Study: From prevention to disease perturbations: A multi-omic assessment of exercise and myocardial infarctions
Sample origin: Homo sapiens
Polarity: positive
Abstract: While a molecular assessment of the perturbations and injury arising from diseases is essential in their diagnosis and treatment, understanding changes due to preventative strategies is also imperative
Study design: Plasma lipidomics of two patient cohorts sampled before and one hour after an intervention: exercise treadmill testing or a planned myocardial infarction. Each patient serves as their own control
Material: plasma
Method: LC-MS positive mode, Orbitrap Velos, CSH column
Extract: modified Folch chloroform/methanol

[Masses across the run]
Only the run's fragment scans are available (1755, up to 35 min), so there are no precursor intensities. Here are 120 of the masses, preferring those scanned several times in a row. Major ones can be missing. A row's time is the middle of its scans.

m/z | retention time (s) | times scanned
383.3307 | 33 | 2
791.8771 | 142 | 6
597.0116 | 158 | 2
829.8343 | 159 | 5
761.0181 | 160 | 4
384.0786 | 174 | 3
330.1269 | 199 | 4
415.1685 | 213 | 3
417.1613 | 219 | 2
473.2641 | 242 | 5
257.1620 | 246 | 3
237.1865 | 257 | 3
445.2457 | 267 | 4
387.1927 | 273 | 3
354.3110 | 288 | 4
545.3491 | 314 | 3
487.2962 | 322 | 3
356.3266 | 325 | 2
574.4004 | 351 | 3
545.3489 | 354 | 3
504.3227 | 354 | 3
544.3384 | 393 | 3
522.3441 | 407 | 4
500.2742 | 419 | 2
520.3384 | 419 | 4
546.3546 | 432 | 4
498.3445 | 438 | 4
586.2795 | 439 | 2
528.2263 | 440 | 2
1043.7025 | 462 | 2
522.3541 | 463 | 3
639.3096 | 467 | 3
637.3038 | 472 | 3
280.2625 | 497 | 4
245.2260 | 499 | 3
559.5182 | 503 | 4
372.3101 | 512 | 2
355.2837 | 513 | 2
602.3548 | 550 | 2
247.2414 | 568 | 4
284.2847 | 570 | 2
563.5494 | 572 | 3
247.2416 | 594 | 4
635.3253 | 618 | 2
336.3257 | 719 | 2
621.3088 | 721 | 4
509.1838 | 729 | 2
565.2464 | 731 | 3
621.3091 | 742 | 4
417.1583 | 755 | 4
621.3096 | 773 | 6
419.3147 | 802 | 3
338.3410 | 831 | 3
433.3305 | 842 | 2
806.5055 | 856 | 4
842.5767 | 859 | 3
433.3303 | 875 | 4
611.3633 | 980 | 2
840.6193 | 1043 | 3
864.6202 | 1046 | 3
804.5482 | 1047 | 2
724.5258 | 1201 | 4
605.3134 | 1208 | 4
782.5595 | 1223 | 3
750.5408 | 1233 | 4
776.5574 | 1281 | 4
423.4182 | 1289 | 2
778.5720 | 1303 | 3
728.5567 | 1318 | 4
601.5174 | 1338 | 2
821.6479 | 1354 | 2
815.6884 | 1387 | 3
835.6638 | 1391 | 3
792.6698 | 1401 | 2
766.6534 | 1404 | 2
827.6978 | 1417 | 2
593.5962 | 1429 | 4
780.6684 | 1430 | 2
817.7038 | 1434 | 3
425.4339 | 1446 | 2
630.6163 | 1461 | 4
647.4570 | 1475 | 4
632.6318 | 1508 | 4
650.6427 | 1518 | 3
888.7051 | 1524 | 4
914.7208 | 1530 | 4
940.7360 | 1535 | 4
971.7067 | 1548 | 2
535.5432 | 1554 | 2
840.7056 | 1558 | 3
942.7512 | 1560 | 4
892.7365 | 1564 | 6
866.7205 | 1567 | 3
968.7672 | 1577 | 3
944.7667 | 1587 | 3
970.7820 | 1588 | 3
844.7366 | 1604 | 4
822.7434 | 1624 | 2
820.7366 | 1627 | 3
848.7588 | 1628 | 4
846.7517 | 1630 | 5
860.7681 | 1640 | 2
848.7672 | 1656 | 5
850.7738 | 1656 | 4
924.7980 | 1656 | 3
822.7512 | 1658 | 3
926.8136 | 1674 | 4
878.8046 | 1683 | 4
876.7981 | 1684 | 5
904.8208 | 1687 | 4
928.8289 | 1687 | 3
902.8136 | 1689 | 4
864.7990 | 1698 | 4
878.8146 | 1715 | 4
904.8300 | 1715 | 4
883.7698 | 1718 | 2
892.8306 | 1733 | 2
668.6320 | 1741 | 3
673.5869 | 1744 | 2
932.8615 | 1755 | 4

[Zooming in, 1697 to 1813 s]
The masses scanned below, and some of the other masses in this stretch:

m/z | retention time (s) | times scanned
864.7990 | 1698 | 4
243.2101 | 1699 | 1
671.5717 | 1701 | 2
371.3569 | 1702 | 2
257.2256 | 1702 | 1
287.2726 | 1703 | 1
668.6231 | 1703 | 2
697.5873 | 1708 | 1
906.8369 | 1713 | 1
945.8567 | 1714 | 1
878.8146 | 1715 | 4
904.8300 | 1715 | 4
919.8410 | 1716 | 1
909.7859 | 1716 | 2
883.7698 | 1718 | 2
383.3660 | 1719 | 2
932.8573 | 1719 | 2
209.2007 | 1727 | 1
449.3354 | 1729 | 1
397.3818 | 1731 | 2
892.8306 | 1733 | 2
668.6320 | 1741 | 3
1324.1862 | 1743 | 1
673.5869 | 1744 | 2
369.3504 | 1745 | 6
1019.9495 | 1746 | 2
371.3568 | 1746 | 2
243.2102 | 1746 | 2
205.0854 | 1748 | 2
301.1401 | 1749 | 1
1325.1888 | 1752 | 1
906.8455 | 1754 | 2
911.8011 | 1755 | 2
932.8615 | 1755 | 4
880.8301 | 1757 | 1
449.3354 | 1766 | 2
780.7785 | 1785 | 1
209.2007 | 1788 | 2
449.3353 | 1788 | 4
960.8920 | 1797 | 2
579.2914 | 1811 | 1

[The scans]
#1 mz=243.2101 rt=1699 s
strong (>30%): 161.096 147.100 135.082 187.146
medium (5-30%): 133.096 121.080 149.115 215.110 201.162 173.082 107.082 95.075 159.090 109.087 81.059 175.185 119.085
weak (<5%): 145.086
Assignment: Ion formula C18H27+; adduct and structure open. A better scan would help confirm this. Much of the strong signal is not assigned to this ion.

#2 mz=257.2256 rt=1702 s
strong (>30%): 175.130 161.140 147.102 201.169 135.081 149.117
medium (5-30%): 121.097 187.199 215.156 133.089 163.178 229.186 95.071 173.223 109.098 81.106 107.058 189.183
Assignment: Ion formula C19H29+; adduct and structure open. A better scan would help confirm this. Much of the strong signal is not assigned to this ion.

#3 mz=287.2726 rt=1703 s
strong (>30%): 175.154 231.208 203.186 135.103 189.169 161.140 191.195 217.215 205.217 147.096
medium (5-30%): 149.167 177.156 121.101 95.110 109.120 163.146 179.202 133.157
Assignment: Ion formula C21H35+; adduct and structure open. A better scan would help confirm this. Much of the strong signal is not assigned to this ion.

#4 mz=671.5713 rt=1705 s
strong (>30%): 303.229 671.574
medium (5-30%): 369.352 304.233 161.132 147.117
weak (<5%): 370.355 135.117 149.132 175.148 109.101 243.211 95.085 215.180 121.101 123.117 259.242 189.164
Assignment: A weak lead: CE 18:2, C45H76O2, [M+Na]+. Confidence 0.57.
Peak formulas, by exact mass: 147.117: C11H15+; 161.132: C12H17+; 303.229: C18H32NaO2+; 369.352: C27H45+; 671.574: C45H76NaO2+ (precursor)

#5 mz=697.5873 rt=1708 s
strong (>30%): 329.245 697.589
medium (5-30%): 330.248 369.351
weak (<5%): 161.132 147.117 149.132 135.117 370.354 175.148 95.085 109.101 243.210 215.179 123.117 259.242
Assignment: C47H78NaO2+; most likely C47H78O2 as [M+Na]+. No structure assigned. Confidence 0.95. Class: Steroids and steroid derivatives.
Peak formulas, by exact mass: 147.117: C11H15+; 161.132: C12H17+; 329.245: C20H34NaO2+; 369.351: C27H45+; 697.589: C47H78NaO2+ (precursor)

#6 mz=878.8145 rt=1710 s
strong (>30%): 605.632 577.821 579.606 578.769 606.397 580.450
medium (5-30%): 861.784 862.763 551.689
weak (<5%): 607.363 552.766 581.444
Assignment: Ion formula probably C55H108NO6+.

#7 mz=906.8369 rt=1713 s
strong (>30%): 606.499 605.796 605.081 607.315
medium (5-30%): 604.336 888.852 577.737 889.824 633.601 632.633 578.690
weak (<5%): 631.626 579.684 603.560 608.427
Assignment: Ion formula probably C57H110NO6+. What was isolated is the M+2 isotope of that ion.

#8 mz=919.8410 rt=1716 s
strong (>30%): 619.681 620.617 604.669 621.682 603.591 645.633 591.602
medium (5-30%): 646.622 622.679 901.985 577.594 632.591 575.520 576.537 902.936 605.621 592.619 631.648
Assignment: Ion formula probably C57H111N2O6+. A better scan would help confirm this.

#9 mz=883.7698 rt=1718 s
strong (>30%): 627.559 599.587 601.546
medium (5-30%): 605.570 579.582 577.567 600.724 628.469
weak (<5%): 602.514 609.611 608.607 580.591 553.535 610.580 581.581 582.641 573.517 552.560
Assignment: Ion formula C55H104NaO6+; adduct and structure open. A better scan would help confirm this.

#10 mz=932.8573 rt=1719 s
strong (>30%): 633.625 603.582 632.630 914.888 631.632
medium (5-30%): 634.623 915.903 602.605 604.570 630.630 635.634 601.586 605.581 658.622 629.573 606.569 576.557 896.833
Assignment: Ion formula C59H114NO6+; adduct and structure open. A better scan would help confirm this.

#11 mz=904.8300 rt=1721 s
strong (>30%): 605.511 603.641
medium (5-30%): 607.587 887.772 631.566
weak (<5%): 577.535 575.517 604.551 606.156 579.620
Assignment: Ion formula probably C57H110NO6+. A better scan would help confirm this.

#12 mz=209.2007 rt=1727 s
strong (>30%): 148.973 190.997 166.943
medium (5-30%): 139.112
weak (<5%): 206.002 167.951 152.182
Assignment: Ion formula C13H25N2+; adduct and structure open. A better scan would help confirm this. Much of the strong signal is not assigned to this ion.

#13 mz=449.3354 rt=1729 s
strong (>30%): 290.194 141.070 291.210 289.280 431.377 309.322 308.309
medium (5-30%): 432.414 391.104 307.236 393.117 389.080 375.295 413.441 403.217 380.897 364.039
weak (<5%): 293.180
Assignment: Ion formula probably C26H45N2O4+. A better scan would help confirm this. Much of the strong signal is not assigned to this ion.

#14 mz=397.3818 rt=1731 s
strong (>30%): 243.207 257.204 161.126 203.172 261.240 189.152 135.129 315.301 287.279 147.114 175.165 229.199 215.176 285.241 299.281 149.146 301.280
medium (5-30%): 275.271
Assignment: Ion formula probably C29H49+. A better scan would help confirm this. Much of the strong signal is not assigned to this ion.

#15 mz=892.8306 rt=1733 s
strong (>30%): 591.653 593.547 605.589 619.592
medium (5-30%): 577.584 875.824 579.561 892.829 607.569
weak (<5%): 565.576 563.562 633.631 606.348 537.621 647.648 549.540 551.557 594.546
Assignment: Ion formula probably C56H110NO6+.

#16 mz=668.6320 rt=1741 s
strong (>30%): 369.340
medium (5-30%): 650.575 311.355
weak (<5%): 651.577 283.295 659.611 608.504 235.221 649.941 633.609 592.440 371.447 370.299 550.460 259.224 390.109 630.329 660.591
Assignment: Ion formula probably C45H82NO2+.

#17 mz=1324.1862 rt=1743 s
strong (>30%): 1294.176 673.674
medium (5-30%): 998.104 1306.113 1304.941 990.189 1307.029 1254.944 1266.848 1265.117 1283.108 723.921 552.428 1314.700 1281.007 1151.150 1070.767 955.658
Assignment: Ion formula probably C90H156NaO4+. Another ion of the same compound would help confirm this.

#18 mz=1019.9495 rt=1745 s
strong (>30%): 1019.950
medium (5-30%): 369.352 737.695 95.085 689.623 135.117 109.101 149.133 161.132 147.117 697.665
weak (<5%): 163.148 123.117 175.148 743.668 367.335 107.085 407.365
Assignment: C72H123O2+; most likely C72H122O2 as [M+H]+. No structure assigned. A better scan would help confirm this. Confidence 0.71.
Ranked candidates for C72H122O2 [M+H]+: CC(C)CCCC(C)C1CCC2C3CC=C4CC(CCCCCCCCC=CCCCCCCCC(=O)OC5CCC6(C)C(=CCC7C6CCC6(C)C(C(C)CCCC(C)C)CCC76)C5)CCC4(C)C3CCC12C, p=25%; not listed, p=75%
Peak formulas, by exact mass: 95.085: C7H11+; 107.085: C8H11+; 109.101: C8H13+; 123.117: C9H15+; 135.117: C10H15+; 147.117: C11H15+; 149.133: C11H17+; 161.132: C12H17+; 163.148: C12H19+; 175.148: C13H19+; 367.335: C27H43+; 369.352: C27H45+; 689.623: C48H81O2+; 697.665: C51H85+; 737.695: C54H89+; 743.668: C52H87O2+; 1019.950: C72H123O2+ (precursor)

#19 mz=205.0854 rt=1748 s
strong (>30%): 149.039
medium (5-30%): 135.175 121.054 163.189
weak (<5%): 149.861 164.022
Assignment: Ion formula probably C12H13O3+. A better scan would help confirm this.

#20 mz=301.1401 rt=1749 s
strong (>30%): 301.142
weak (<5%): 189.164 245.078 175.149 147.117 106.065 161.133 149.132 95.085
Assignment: Tentatively Dibutyl phthalate, CCCCOC(=O)c1ccccc1C(=O)OCCCC or a related isomer (C16H22O4, [M+Na]+). Confidence 0.56.
Ranked candidates for C16H22O4 [M+Na]+: Dibutyl phthalate, CCCCOC(=O)c1ccccc1C(=O)OCCCC, p=30%; Dibutyl terephthalate, CCCCOC(=O)c1ccc(C(=O)OCCCC)cc1, p=5%; Diisobutyl phthalate, CC(C)COC(=O)c1ccccc1C(=O)OCC(C)C, p=3%; not listed, p=62%
Peak formulas, by exact mass: 95.085: C7H11+; 147.117: C11H15+; 149.132: C11H17+; 161.133: C12H17+; 175.149: C13H19+; 189.164: C14H21+; 245.078: C12H14NaO4+ loss of C4H8; 301.142: C16H22NaO4+ (precursor)

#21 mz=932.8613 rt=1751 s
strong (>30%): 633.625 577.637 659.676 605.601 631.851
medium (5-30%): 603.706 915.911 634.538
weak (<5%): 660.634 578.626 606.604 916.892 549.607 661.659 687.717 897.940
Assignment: Ion formula probably C59H114NO6+.

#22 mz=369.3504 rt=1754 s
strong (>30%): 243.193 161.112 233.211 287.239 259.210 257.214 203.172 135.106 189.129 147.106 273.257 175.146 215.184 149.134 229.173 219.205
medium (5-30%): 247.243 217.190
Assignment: Ion formula probably C27H45+. A better scan would help confirm this. Much of the strong signal is not assigned to this ion.

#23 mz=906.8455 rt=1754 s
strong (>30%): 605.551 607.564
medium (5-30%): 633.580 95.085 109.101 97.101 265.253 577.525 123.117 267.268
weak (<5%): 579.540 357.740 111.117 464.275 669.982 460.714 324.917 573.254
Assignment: Lipid: TG 54:1 (C57H108O6, [M+NH4]+).
Peak formulas, by exact mass: 95.085: C7H11+; 97.101: C7H13+; 109.101: C8H13+; 111.117: C8H15+; 123.117: C9H15+; 265.253: C18H33O+; 267.268: C18H35O+; 605.551: C39H73O4+; 607.564: C39H75O4+; 633.580: C41H77O4+

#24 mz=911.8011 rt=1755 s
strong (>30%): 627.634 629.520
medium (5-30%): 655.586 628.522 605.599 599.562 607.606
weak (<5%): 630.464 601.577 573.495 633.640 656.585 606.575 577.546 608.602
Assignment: Elutes with scan 23, and together they fit one molecule, C57H108O6, as [M+NH4]+ there and [M+Na]+ here. The ion is then C57H108NaO6+.

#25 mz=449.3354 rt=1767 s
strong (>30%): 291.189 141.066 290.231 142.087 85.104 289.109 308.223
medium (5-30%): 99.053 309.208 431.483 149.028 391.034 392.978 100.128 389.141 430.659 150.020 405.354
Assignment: Ion formula probably C26H45N2O4+. A better scan would help confirm this.

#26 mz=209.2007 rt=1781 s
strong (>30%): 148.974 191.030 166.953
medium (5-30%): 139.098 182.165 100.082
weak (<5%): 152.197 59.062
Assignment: Ion formula C13H25N2+; adduct and structure open. A better scan would help confirm this. Much of the strong signal is not assigned to this ion.

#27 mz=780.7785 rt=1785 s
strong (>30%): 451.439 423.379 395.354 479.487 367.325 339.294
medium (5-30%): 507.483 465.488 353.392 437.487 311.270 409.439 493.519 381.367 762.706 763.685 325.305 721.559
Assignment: Ion formula probably C50H102NO4+.

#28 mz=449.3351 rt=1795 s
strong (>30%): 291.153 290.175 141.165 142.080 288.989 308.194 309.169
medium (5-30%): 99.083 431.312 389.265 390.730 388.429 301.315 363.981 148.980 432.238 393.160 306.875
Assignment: Ion formula probably C26H45N2O4+. A better scan would help confirm this.

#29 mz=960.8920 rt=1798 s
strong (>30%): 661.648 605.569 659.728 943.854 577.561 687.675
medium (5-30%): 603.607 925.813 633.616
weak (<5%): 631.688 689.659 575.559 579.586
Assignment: Ion formula C61H118NO6+; adduct and structure open. Confidence 0.98. Class: Glycerolipids. A better scan would help confirm this.
Peak formulas, by exact mass: 603.607: C41H79O2+; 633.616: C42H81O3+; 661.648: C44H85O3+

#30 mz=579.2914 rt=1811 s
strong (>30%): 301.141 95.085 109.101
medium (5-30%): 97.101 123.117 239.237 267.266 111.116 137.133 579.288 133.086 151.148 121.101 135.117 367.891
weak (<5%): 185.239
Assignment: Ion formula probably C32H44NaO8+. Confidence 0.59.
Peak formulas, by exact mass: 95.085: C7H11+; 97.101: C7H13+; 109.101: C8H13+; 111.116: C8H15+; 121.101: C9H13+; 123.117: C9H15+; 135.117: C10H15+; 137.133: C10H17+; 151.148: C11H19+; 239.237: C16H31O+; 301.141: C16H22NaO4+; 579.288: C32H44NaO8+ (precursor)

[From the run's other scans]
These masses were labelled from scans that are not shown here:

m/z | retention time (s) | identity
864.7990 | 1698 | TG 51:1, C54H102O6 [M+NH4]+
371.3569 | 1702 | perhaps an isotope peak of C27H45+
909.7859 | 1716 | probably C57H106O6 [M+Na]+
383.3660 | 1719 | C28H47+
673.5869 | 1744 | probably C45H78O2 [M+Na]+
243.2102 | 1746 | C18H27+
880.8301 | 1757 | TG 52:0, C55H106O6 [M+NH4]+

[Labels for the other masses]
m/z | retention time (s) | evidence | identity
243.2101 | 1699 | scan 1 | probably C18H27+ (the spectrum may be mixed)
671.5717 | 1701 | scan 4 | tentatively CE 18:2, C45H76O2 [M+Na]+
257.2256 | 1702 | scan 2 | probably C19H29+ (the spectrum may be mixed)
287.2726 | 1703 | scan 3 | probably C21H35+ (the spectrum may be mixed)
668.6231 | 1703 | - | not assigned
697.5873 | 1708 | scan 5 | probably C47H78O2 [M+Na]+
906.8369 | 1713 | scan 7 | perhaps an isotope peak of C57H110NO6+
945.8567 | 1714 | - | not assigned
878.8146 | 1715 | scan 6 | tentatively C55H108NO6+
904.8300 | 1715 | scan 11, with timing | probably [M+NH4]+ of the molecule that gives 909.7859 (C57H106O6)
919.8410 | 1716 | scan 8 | tentatively C57H111N2O6+
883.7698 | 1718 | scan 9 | probably C55H104NaO6+
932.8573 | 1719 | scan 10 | probably C59H114NO6+
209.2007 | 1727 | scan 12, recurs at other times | probably C13H25N2+ (the spectrum may be mixed) (perhaps background, or a peak's tail)
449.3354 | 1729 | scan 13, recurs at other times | tentatively C26H45N2O4+ (the spectrum may be mixed) (perhaps background, or a peak's tail)
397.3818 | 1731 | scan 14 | tentatively C29H49+ (the spectrum may be mixed)
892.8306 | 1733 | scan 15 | tentatively C56H110NO6+
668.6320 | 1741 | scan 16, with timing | probably [M+NH4]+ of the molecule that gives 673.5869 (C45H78O2)
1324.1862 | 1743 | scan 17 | tentatively C90H156NaO4+
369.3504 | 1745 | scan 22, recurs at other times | tentatively C27H45+ (the spectrum may be mixed) (perhaps background, or a peak's tail)
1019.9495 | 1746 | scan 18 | probably C72H122O2 [M+H]+
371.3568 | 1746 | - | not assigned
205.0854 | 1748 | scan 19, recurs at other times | tentatively C12H13O3+ (perhaps background, or a peak's tail)
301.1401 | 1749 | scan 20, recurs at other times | tentatively Dibutyl phthalate or an isomer, C16H22O4 [M+Na]+, usually a lab contaminant (perhaps background, or a peak's tail)
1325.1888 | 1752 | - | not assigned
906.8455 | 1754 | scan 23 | TG 54:1, C57H108O6 [M+NH4]+
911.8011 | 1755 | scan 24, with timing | probably [M+Na]+ of the molecule that gives 906.8455 (TG 54:1)
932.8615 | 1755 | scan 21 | tentatively C59H114NO6+
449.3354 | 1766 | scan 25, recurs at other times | tentatively C26H45N2O4+ (perhaps background, or a peak's tail)
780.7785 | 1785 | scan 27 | tentatively C50H102NO4+
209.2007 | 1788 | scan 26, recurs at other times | probably C13H25N2+ (the spectrum may be mixed) (perhaps background, or a peak's tail)
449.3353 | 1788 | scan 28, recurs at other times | tentatively C26H45N2O4+ (perhaps background, or a peak's tail)
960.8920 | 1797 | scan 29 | probably C61H118NO6+
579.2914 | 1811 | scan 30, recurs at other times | tentatively C32H44NaO8+ (perhaps background, or a peak's tail)

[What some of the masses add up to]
- At 1716 s, 2 masses probably come from one molecule, C57H106O6: 909.7859 [M+Na]+ and 904.8300 [M+NH4]+.
- At 1744 s, 2 masses probably come from one molecule, C45H78O2: 673.5869 [M+Na]+ and 668.6320 [M+NH4]+.
- At 1754 s, 2 masses probably come from one molecule, TG 54:1 (C57H108O6): 906.8455 [M+NH4]+ and 911.8011 [M+Na]+.